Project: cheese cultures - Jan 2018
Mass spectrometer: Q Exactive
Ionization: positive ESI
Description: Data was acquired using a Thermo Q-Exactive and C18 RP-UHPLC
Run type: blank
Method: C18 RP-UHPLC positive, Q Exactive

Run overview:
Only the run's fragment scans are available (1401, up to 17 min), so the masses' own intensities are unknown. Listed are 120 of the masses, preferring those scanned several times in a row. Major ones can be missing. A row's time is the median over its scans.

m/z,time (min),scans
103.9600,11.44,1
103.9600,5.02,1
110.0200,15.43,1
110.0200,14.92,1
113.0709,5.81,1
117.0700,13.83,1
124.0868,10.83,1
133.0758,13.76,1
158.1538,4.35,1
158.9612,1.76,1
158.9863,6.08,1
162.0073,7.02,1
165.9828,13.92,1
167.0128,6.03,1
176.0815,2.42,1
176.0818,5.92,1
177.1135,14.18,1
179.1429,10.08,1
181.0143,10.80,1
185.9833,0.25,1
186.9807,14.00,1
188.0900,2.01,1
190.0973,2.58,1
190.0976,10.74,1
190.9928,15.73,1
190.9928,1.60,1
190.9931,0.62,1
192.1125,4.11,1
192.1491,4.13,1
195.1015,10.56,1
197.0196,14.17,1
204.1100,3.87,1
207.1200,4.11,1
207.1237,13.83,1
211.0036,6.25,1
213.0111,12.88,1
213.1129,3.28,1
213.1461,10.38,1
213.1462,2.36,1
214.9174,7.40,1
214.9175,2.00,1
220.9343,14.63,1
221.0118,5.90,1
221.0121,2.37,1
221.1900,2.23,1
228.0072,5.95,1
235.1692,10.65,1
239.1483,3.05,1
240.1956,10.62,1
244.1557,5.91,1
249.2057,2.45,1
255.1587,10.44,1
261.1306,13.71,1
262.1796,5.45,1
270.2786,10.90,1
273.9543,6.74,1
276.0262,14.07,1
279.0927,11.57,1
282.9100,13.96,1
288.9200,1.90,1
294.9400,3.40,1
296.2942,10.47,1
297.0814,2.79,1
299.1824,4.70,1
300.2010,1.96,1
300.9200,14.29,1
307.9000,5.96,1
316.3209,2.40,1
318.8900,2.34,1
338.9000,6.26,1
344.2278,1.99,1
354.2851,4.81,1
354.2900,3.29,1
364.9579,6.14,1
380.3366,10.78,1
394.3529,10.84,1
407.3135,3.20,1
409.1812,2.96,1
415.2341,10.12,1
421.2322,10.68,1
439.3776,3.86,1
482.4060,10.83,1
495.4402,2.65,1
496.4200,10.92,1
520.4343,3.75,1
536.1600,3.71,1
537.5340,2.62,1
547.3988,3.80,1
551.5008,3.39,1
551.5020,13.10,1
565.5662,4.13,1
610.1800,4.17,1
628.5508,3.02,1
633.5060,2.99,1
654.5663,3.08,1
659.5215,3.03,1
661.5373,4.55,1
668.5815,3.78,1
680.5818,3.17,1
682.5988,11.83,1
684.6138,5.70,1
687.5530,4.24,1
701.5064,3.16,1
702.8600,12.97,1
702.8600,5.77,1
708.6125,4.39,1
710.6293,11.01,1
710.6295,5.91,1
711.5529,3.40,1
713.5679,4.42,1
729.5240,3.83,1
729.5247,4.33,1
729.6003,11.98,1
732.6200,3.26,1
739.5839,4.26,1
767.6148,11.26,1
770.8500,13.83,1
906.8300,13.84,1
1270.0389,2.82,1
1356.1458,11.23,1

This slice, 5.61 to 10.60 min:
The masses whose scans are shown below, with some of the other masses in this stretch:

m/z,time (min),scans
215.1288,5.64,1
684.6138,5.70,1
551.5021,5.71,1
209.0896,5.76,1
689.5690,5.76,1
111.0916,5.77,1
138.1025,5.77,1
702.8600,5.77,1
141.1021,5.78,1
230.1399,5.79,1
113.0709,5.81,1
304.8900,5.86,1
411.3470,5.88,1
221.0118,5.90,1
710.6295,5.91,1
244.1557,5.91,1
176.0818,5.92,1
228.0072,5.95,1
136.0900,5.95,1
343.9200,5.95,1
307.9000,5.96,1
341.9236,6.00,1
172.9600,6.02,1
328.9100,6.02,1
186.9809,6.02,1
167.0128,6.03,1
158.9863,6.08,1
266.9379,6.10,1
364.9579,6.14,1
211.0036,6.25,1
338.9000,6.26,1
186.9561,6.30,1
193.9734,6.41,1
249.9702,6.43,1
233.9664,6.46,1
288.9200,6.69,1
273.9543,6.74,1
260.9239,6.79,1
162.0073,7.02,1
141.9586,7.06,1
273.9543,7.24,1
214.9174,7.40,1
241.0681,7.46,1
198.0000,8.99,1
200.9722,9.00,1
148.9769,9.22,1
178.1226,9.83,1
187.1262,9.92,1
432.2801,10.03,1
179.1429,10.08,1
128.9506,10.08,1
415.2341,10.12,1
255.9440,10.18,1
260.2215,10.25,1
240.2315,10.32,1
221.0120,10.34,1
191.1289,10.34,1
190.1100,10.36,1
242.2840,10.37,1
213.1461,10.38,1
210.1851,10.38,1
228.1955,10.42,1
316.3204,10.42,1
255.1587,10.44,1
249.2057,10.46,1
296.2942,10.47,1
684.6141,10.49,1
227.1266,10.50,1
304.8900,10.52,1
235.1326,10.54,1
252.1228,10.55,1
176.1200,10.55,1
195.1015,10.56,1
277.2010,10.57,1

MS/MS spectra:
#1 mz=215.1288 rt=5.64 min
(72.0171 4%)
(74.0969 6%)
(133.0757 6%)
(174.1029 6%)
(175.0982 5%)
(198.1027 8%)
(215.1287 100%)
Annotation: Composition C12H15N4+; not identified further.
Assigned peaks: 133.0757 = C8H9N2+ (C4H6N2 lost); 174.1029 = C10H12N3+ (C2H3N lost); 175.0982 = C9H11N4+ (C3H4 lost); 198.1027 = C12H12N3+ (NH3 lost); 215.1287 = C12H15N4+ precursor

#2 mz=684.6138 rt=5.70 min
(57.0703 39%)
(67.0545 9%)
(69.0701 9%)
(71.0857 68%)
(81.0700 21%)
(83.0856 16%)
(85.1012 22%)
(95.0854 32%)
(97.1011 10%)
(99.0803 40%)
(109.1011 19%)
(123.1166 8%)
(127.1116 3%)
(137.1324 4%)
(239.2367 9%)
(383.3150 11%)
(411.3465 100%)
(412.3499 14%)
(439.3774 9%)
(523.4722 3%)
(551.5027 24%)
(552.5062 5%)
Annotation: [M+NH4]+ of TG 38:0, C41H78O6 (rule-based lipid annotation).
Assigned peaks: 57.0703 = C4H9+; 67.0545 = C5H7+; 69.0701 = C5H9+; 71.0857 = C5H11+; 81.0700 = C6H9+; 83.0856 = C6H11+; 85.1012 = C6H13+; 95.0854 = C7H11+; 97.1011 = C7H13+; 99.0803 = C6H11O+; 109.1011 = C8H13+; 123.1166 = C9H15+; 239.2367 = C16H31O+; 383.3150 = C23H43O4+; 411.3465 = C25H47O4+; 439.3774 = C27H51O4+; 551.5027 = C35H67O4+

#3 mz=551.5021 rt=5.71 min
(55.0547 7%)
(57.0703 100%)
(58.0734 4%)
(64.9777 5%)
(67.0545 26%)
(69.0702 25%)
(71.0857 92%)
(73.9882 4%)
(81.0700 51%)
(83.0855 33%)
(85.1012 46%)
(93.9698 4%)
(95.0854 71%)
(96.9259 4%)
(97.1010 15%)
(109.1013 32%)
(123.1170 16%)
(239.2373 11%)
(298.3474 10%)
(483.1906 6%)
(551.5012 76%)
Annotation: Composition C35H67O4+; not identified further. Likely class: Glycerolipids.
Assigned peaks: 55.0547 = C4H7+; 57.0703 = C4H9+; 67.0545 = C5H7+; 69.0702 = C5H9+; 71.0857 = C5H11+; 81.0700 = C6H9+; 83.0855 = C6H11+; 85.1012 = C6H13+; 95.0854 = C7H11+; 97.1010 = C7H13+; 109.1013 = C8H13+; 123.1170 = C9H15+; 239.2373 = C16H31O+; 551.5012 = C35H67O4+ precursor

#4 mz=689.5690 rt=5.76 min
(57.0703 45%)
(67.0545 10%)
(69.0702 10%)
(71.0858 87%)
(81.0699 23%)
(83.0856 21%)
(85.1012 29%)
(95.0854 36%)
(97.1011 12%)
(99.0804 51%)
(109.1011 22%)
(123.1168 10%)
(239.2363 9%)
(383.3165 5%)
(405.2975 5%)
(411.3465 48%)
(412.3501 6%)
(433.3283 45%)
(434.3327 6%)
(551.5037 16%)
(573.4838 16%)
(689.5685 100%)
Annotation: Comes out with scan 2, and the two masses fit one molecule, C41H78O6, as [M+NH4]+ there and [M+Na]+ here. The ion is then C41H78NaO6+.
Assigned peaks: 57.0703 = C4H9+; 67.0545 = C5H7+; 69.0702 = C5H9+; 71.0858 = C5H11+; 81.0699 = C6H9+; 83.0856 = C6H11+; 85.1012 = C6H13+; 95.0854 = C7H11+; 97.1011 = C7H13+; 99.0804 = C6H11O+; 109.1011 = C8H13+; 123.1168 = C9H15+; 239.2363 = C16H31O+; 383.3165 = C23H43O4+; 405.2975 = C23H42NaO4+; 433.3283 = C25H46NaO4+; 573.4838 = C35H66NaO4+; 689.5685 = C41H78NaO6+ precursor

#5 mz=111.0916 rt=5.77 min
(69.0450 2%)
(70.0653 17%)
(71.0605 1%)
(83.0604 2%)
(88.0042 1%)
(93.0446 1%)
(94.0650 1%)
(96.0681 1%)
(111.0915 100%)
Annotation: Composition C6H11N2+; not identified further.
Assigned peaks: 69.0450 = C3H5N2+ (C3H6 lost); 70.0653 = C4H8N+ (C2H3N lost); 71.0605 = C3H7N2+ (C3H4 lost); 83.0604 = C4H7N2+ (C2H4 lost); 94.0650 = C6H8N+ (NH3 lost); 111.0915 = C6H11N2+ precursor

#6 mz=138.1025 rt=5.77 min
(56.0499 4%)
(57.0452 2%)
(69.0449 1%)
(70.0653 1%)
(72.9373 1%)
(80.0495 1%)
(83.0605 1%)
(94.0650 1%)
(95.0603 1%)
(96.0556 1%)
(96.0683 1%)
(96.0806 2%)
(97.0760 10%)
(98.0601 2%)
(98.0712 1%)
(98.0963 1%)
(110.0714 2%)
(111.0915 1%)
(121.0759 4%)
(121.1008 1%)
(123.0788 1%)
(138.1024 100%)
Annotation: Composition C7H12N3+; not identified further.
Assigned peaks: 56.0499 = C3H6N+ (C4H6N2 lost); 57.0452 = C2H5N2+ (C5H7N lost); 69.0449 = C3H5N2+ (C4H7N lost); 70.0653 = C4H8N+ (C3H4N2 lost); 80.0495 = C5H6N+ (C2H6N2 lost); 83.0605 = C4H7N2+ (C3H5N lost); 94.0650 = C6H8N+ (CH4N2 lost); 95.0603 = C5H7N2+ (C2H5N lost); 96.0556 = C4H6N3+ (C3H6 lost); 96.0806 = C6H10N+ (CH2N2 lost); 97.0760 = C5H9N2+ (C2H3N lost); 98.0712 = C4H8N3+ (C3H4 lost); 98.0963 = C6H12N+ (CN2 lost); 110.0714 = C5H8N3+ (C2H4 lost); 111.0915 = C6H11N2+ (HCN lost); 121.0759 = C7H9N2+ (NH3 lost); 138.1024 = C7H12N3+ precursor

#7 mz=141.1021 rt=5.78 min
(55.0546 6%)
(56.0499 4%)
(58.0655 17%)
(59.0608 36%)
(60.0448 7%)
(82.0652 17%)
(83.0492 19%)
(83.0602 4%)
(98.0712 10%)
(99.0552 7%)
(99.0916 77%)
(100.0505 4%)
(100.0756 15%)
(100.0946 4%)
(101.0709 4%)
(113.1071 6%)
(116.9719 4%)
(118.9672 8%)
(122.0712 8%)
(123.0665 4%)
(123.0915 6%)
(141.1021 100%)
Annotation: Composition C7H13N2O+; not identified further.
Assigned peaks: 55.0546 = C4H7+ (C3H6N2O lost); 56.0499 = C3H6N+ (C4H7NO lost); 58.0655 = C3H8N+ (C4H5NO lost); 59.0608 = C2H7N2+ (C5H6O lost); 60.0448 = C2H6NO+ (C5H7N lost); 82.0652 = C5H8N+ (C2H5NO lost); 83.0492 = C5H7O+ (C2H6N2 lost); 83.0602 = C4H7N2+ (C3H6O lost); 99.0552 = C4H7N2O+ (C3H6 lost); 99.0916 = C5H11N2+ (C2H2O lost); 100.0756 = C5H10NO+ (C2H3N lost); 101.0709 = C4H9N2O+ (C3H4 lost); 113.1071 = C6H13N2+ (CO lost); 123.0915 = C7H11N2+ (H2O lost); 141.1021 = C7H13N2O+ precursor

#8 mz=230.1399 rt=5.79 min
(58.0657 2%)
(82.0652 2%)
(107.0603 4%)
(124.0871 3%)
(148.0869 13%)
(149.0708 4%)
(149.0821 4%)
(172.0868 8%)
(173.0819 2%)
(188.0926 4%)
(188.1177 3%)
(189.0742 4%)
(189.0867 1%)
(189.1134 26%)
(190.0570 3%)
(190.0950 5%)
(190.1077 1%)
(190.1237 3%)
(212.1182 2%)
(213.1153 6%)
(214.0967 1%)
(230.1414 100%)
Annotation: Composition C12H16N5+; not identified further.
Assigned peaks: 58.0657 = C3H8N+; 82.0652 = C5H8N+; 107.0603 = C6H7N2+; 124.0871 = C6H10N3+; 148.0869 = C8H10N3+ (C4H6N2 lost); 149.0821 = C7H9N4+ (C5H7N lost); 172.0868 = C10H10N3+ (C2H6N2 lost); 173.0819 = C9H9N4+ (C3H7N lost); 188.0926 = C9H10N5+ (C3H6 lost); 188.1177 = C11H14N3+ (CH2N2 lost); 189.1134 = C10H13N4+ (C2H3N lost); 190.1077 = C9H12N5+ (C3H4 lost); 230.1414 = C12H16N5+ precursor

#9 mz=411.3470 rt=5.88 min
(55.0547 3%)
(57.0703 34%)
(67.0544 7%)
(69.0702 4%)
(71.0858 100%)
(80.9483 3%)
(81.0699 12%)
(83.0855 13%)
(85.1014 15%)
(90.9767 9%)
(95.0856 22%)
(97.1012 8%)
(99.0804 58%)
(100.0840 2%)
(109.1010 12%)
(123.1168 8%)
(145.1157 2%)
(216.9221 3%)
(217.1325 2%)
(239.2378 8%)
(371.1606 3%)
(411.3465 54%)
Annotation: Composition C25H47O4+; not identified further. Likely class: Glycerolipids. May be an in-source fragment.
Assigned peaks: 57.0703 = C4H9+; 67.0544 = C5H7+; 69.0702 = C5H9+; 71.0858 = C5H11+; 81.0699 = C6H9+; 83.0855 = C6H11+; 85.1014 = C6H13+; 95.0856 = C7H11+; 97.1012 = C7H13+; 99.0804 = C6H11O+; 109.1010 = C8H13+; 123.1168 = C9H15+; 239.2378 = C16H31O+; 411.3465 = C25H47O4+ precursor

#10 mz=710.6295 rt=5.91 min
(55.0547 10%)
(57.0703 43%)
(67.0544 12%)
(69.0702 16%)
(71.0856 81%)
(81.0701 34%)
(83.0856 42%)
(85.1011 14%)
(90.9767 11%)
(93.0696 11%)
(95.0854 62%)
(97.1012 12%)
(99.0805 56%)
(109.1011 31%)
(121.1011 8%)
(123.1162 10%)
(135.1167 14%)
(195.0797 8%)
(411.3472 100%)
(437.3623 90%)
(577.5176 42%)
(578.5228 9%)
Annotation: Lipid: TG 40:1 (C43H80O6, [M+NH4]+). Only the total of carbons and double bonds is known.
Assigned peaks: 55.0547 = C4H7+; 57.0703 = C4H9+; 67.0544 = C5H7+; 69.0702 = C5H9+; 71.0856 = C5H11+; 81.0701 = C6H9+; 83.0856 = C6H11+; 85.1011 = C6H13+; 93.0696 = C7H9+; 95.0854 = C7H11+; 97.1012 = C7H13+; 99.0805 = C6H11O+; 109.1011 = C8H13+; 121.1011 = C9H13+; 123.1162 = C9H15+; 135.1167 = C10H15+; 195.0797 = C14H11O+; 411.3472 = C25H47O4+; 437.3623 = C27H49O4+; 577.5176 = C37H69O4+

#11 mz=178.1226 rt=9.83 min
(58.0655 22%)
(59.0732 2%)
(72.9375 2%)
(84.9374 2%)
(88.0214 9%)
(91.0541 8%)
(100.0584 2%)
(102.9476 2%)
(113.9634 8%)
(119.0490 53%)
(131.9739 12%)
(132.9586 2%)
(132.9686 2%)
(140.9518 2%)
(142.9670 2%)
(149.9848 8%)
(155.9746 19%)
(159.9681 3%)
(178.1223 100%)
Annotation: Composition C11H16NO+; not identified further.
Candidates for C11H16NO [M]+, with the chance of each: 0.29 (2-formylphenyl)methyl-trimethylazanium, C[N+](C)(C)Cc1ccccc1C=O; 0.23 (3-formylphenyl)methyl-trimethylazanium, C[N+](C)(C)Cc1cccc(C=O)c1; 0.12 trimethyl(phenacyl)azanium, C[N+](C)(C)CC(=O)c1ccccc1; 0.04 (4-formylphenyl)methyl-trimethylazanium, C[N+](C)(C)Cc1ccc(C=O)cc1; 0.32 other
Assigned peaks: 58.0655 = C3H8N+; 91.0541 = C7H7+ (C4H9NO lost); 119.0490 = C8H7O+ (C3H9N lost); 178.1223 = C11H16NO+ precursor

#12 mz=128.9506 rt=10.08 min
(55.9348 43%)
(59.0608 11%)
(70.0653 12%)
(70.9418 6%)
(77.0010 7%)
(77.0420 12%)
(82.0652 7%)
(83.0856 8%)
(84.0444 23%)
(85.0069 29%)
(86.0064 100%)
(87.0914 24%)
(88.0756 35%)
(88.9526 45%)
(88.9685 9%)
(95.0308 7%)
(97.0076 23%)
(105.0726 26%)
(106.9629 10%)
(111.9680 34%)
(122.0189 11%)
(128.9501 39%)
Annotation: Reads as inorganic or metal-containing ion. This scan alone may not settle the call.

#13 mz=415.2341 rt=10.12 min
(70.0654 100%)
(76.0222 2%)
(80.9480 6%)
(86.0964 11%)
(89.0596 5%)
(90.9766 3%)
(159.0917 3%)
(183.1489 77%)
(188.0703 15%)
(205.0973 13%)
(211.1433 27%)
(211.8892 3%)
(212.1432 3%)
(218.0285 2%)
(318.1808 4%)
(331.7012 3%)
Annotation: C22H31N4O4+; most likely C22H30N4O4 as [M+H]+. No structure assigned.
Candidates for C22H30N4O4 [M+H]+, with the chance of each: 0.23 CC(C)CC(NC(=O)C1CCCN1)C(=O)NC(Cc1c[nH]c2ccccc12)C(=O)O; 0.10 CCC(C)C(NC(=O)C1CCCN1)C(=O)NC(Cc1c[nH]c2ccccc12)C(=O)O; 0.67 other
Assigned peaks: 70.0654 = C4H8N+; 86.0964 = C5H12N+; 183.1489 = C10H19N2O+; 188.0703 = C11H10NO2+; 205.0973 = C11H13N2O2+; 211.1433 = C11H19N2O2+; 318.1808 = C17H24N3O3+ (C5H7NO lost)

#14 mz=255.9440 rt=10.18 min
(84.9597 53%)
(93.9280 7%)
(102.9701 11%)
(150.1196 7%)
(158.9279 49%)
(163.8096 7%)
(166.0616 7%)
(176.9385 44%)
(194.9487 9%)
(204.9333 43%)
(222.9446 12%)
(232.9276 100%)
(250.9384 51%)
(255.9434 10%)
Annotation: Reads as inorganic or metal-containing ion.

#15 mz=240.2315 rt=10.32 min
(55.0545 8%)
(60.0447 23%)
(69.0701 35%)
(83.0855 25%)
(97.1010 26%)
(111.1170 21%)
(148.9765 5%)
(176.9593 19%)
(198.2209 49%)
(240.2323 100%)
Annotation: Composition C15H30NO+; not identified further.
Assigned peaks: 55.0545 = C4H7+; 60.0447 = C2H6NO+; 69.0701 = C5H9+; 83.0855 = C6H11+; 97.1010 = C7H13+; 111.1170 = C8H15+; 198.2209 = C13H28N+ (C2H2O lost); 240.2323 = C15H30NO+ precursor

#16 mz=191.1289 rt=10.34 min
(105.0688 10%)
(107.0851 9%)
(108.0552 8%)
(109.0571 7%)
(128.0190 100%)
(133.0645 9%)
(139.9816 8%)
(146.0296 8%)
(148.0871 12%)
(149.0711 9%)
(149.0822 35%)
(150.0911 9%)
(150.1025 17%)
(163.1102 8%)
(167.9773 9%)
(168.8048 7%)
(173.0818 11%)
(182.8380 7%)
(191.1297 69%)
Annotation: Ion formula probably C10H15N4+. The call may need more than this one scan.

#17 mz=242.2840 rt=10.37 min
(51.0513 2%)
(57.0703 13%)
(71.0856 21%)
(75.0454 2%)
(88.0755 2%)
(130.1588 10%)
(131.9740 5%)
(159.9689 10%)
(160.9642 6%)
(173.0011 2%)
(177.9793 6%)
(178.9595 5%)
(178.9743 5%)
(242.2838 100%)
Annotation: Composition C16H36N+; not identified further.

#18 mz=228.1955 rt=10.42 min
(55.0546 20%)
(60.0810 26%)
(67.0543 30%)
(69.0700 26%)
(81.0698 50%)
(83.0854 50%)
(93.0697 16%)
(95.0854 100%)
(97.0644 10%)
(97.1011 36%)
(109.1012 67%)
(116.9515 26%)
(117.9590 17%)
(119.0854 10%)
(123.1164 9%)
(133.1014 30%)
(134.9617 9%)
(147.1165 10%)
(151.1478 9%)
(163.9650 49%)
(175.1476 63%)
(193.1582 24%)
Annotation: Composition C13H26NO2+; not identified further.
Assigned peaks: 55.0546 = C4H7+; 60.0810 = C3H10N+; 67.0543 = C5H7+; 69.0700 = C5H9+; 81.0698 = C6H9+; 83.0854 = C6H11+; 93.0697 = C7H9+; 95.0854 = C7H11+; 97.0644 = C6H9O+; 97.1011 = C7H13+; 109.1012 = C8H13+; 119.0854 = C9H11+; 123.1164 = C9H15+; 133.1014 = C10H13+; 147.1165 = C11H15+; 151.1478 = C11H19+ (C2H7NO2 lost); 175.1476 = C13H19+ (2 H2O + NH3 lost); 193.1582 = C13H21O+ (H2O + NH3 lost)

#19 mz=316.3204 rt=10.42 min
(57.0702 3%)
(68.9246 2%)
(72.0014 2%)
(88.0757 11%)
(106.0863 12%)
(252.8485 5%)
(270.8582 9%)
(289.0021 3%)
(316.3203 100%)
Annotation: Ion formula probably C19H42NO2+.
Assigned peaks: 57.0702 = C4H9+; 88.0757 = C4H10NO+; 106.0863 = C4H12NO2+; 316.3203 = C19H42NO2+ precursor

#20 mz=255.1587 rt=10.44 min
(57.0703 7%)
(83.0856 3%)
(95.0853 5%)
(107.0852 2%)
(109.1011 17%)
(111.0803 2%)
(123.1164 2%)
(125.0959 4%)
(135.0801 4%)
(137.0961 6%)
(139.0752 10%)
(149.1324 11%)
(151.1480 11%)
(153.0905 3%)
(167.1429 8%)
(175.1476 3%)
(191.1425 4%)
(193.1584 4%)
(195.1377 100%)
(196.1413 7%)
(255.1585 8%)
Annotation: Composition C14H23O4+; not identified further.
Assigned peaks: 57.0703 = C4H9+; 95.0853 = C7H11+; 109.1011 = C8H13+; 125.0959 = C8H13O+; 137.0961 = C9H13O+; 139.0752 = C8H11O2+; 149.1324 = C11H17+; 151.1480 = C11H19+; 167.1429 = C11H19O+ (C3H4O3 lost); 193.1584 = C13H21O+ (CH2O3 lost); 195.1377 = C12H19O2+ (C2H4O2 lost); 255.1585 = C14H23O4+ precursor

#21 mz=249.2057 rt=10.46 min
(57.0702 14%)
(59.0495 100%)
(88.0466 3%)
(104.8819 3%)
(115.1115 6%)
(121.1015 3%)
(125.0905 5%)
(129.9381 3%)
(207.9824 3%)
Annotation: C13H29O4+; most likely C13H28O4 as [M+H]+. No structure assigned. Likely class: Organooxygen compounds.
Candidates for C13H28O4 [M+H]+, with the chance of each: 0.11 Tri(propylene glycol) butyl ether, CCCCOCC(C)OCC(C)OCC(C)O; 0.04 2-[2-(2-butoxypropoxy)propoxy]propan-1-ol, CCCCOC(C)COC(C)COC(C)CO; 0.03 3-[3-(3-butoxypropoxy)propoxy]propan-1-ol, CCCCOCCCOCCCOCCCO; 0.82 other
Assigned peaks: 57.0702 = C4H9+; 59.0495 = C3H7O+; 115.1115 = C7H15O+

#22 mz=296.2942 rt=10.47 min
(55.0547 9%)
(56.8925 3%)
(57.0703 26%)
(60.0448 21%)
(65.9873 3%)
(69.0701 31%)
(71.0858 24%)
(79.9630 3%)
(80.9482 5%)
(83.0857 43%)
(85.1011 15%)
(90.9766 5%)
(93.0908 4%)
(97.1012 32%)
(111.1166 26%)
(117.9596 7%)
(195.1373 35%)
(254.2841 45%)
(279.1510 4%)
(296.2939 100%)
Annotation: Composition C19H38NO+; not identified further.
Assigned peaks: 55.0547 = C4H7+; 57.0703 = C4H9+; 60.0448 = C2H6NO+; 69.0701 = C5H9+; 71.0858 = C5H11+; 83.0857 = C6H11+; 85.1011 = C6H13+; 97.1012 = C7H13+; 111.1166 = C8H15+; 254.2841 = C17H36N+ (C2H2O lost); 296.2939 = C19H38NO+ precursor

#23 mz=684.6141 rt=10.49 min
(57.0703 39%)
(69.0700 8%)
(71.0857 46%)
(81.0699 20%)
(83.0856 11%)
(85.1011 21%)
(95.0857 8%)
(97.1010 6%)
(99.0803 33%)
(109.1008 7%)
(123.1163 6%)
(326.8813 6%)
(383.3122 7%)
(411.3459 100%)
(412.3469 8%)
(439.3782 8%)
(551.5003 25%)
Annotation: Level 3: TG 38:0 | C41H78O6 | [M+NH4]+. Sum composition; the individual chains are not resolved.
Assigned peaks: 57.0703 = C4H9+; 69.0700 = C5H9+; 71.0857 = C5H11+; 81.0699 = C6H9+; 83.0856 = C6H11+; 85.1011 = C6H13+; 95.0857 = C7H11+; 97.1010 = C7H13+; 99.0803 = C6H11O+; 109.1008 = C8H13+; 123.1163 = C9H15+; 383.3122 = C23H43O4+; 411.3459 = C25H47O4+; 439.3782 = C27H51O4+; 551.5003 = C35H67O4+

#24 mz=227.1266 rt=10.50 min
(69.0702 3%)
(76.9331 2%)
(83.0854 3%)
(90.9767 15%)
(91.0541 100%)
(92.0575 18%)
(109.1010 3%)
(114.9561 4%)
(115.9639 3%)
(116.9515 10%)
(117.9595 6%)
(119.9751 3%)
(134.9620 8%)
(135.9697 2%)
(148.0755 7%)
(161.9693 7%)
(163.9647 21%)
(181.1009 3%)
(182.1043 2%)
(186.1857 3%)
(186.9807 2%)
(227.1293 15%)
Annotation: Ion formula probably C12H19O4+. The call may need more than this one scan.
Candidates for C12H18O4 [M+H]+, with the chance of each: 0.29 1,6-Bis(acryloyloxy)hexane, C=CC(=O)OCCCCCCOC(=O)C=C; 0.05 (3-methyl-5-prop-2-enoyloxypentyl) prop-2-enoate, C=CC(=O)OCCC(C)CCOC(=O)C=C; 0.03 5-prop-2-enoyloxyhexyl prop-2-enoate, C=CC(=O)OCCCCC(C)OC(=O)C=C; 0.63 other
Assigned peaks: 91.0541 = C7H7+; 227.1293 = C12H19O4+ precursor

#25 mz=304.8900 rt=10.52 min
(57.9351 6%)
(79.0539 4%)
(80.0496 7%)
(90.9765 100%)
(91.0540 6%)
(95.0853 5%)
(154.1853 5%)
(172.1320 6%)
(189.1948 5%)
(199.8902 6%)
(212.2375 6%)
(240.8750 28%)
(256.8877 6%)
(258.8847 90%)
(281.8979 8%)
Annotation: Reads as inorganic or metal-containing ion.

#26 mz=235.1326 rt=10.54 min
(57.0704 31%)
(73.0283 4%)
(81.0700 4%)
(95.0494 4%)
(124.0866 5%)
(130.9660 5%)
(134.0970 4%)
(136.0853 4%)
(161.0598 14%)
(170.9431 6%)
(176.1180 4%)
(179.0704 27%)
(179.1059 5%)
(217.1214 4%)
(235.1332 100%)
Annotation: Composition C14H19O3+; not identified further.
Assigned peaks: 57.0704 = C4H9+; 73.0283 = C3H5O2+; 81.0700 = C6H9+; 95.0494 = C6H7O+; 161.0598 = C10H9O2+ (C4H10O lost); 179.0704 = C10H11O3+ (C4H8 lost); 179.1059 = C11H15O2+ (C3H4O lost); 217.1214 = C14H17O2+ (H2O lost); 235.1332 = C14H19O3+ precursor

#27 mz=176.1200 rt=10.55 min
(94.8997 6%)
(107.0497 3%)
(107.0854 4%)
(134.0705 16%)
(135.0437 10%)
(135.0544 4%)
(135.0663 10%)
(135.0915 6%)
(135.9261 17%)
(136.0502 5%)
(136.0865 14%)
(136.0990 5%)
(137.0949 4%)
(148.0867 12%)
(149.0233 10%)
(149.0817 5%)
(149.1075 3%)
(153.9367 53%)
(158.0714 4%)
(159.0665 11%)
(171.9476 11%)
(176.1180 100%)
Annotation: Small ions: 107.0854 C8H11+.

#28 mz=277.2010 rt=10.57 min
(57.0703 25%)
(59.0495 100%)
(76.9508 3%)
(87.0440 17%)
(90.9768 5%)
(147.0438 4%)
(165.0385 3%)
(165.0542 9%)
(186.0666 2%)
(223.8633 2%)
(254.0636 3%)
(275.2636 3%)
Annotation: C14H29O5+; most likely C14H28O5 as [M+H]+. No structure assigned.
Assigned peaks: 57.0703 = C4H9+; 59.0495 = C3H7O+; 87.0440 = C4H7O2+

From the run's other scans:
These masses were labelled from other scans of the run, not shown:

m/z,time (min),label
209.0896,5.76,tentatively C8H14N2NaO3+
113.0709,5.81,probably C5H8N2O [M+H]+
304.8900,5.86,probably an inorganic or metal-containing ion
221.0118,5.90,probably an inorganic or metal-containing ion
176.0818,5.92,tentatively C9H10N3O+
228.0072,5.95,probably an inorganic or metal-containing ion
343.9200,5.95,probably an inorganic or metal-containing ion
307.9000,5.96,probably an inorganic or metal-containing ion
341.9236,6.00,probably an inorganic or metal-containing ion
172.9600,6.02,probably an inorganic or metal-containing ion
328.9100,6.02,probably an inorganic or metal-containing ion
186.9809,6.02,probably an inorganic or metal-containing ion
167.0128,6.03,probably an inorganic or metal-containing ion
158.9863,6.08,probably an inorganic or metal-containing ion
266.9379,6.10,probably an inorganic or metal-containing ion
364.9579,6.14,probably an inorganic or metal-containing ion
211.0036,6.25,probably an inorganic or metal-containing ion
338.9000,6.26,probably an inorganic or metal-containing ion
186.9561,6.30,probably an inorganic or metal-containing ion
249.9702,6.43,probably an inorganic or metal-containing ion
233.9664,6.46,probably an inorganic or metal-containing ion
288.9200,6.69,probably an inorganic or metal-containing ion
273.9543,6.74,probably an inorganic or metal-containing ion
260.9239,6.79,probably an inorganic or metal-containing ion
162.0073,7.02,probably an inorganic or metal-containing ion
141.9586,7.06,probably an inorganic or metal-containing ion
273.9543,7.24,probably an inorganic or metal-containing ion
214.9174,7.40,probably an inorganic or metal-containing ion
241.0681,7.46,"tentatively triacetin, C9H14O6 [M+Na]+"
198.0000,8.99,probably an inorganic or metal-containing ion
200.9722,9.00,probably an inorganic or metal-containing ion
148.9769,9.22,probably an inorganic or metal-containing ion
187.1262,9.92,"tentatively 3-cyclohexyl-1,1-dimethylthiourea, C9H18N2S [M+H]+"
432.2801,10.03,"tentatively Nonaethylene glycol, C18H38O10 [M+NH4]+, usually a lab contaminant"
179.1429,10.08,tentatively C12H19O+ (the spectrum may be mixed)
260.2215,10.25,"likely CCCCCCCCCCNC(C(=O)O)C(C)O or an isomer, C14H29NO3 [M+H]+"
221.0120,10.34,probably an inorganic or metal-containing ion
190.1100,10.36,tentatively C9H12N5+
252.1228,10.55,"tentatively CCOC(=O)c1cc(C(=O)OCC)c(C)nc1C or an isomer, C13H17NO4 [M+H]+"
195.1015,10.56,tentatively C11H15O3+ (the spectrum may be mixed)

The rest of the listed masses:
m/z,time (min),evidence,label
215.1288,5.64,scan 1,C12H15N4+
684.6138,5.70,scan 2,"TG 38:0, C41H78O6 [M+NH4]+"
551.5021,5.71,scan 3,C35H67O4+
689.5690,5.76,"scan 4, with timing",probably [M+Na]+ of the molecule that gives 684.6138 (TG 38:0)
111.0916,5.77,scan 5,C6H11N2+
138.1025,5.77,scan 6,C7H12N3+
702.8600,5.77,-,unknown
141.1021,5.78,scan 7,C7H13N2O+
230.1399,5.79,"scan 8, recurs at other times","C12H16N5+ (perhaps background, or a peak's tail)"
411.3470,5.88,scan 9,C25H47O4+
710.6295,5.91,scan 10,"TG 40:1, C43H80O6 [M+NH4]+"
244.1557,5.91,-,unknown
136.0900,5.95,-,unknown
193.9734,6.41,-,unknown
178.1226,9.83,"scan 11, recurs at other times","C11H16NO+ (perhaps background, or a peak's tail)"
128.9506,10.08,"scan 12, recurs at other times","probably an inorganic or metal-containing ion (perhaps background, or a peak's tail)"
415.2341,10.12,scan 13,probably C22H30N4O4 [M+H]+
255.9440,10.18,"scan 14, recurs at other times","probably an inorganic or metal-containing ion (perhaps background, or a peak's tail)"
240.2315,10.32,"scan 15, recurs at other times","C15H30NO+ (perhaps background, or a peak's tail)"
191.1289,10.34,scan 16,tentatively C10H15N4+
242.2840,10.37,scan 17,probably C16H36N+
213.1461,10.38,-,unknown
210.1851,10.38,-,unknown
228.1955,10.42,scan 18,C13H26NO2+
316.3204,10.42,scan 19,tentatively C19H42NO2+
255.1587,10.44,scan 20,C14H23O4+
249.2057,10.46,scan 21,probably C13H28O4 [M+H]+
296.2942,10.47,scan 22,C19H38NO+
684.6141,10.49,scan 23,"TG 38:0, C41H78O6 [M+NH4]+"
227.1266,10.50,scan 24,tentatively C12H19O4+
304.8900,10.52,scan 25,probably an inorganic or metal-containing ion
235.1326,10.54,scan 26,C14H19O3+
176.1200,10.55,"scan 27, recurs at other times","unknown (perhaps background, or a peak's tail)"
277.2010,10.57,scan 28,probably C14H28O5 [M+H]+

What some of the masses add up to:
- At 5.70 min, 2 masses probably come from one molecule, TG 38:0 (C41H78O6): 684.6138 [M+NH4]+ and 689.5690 [M+Na]+.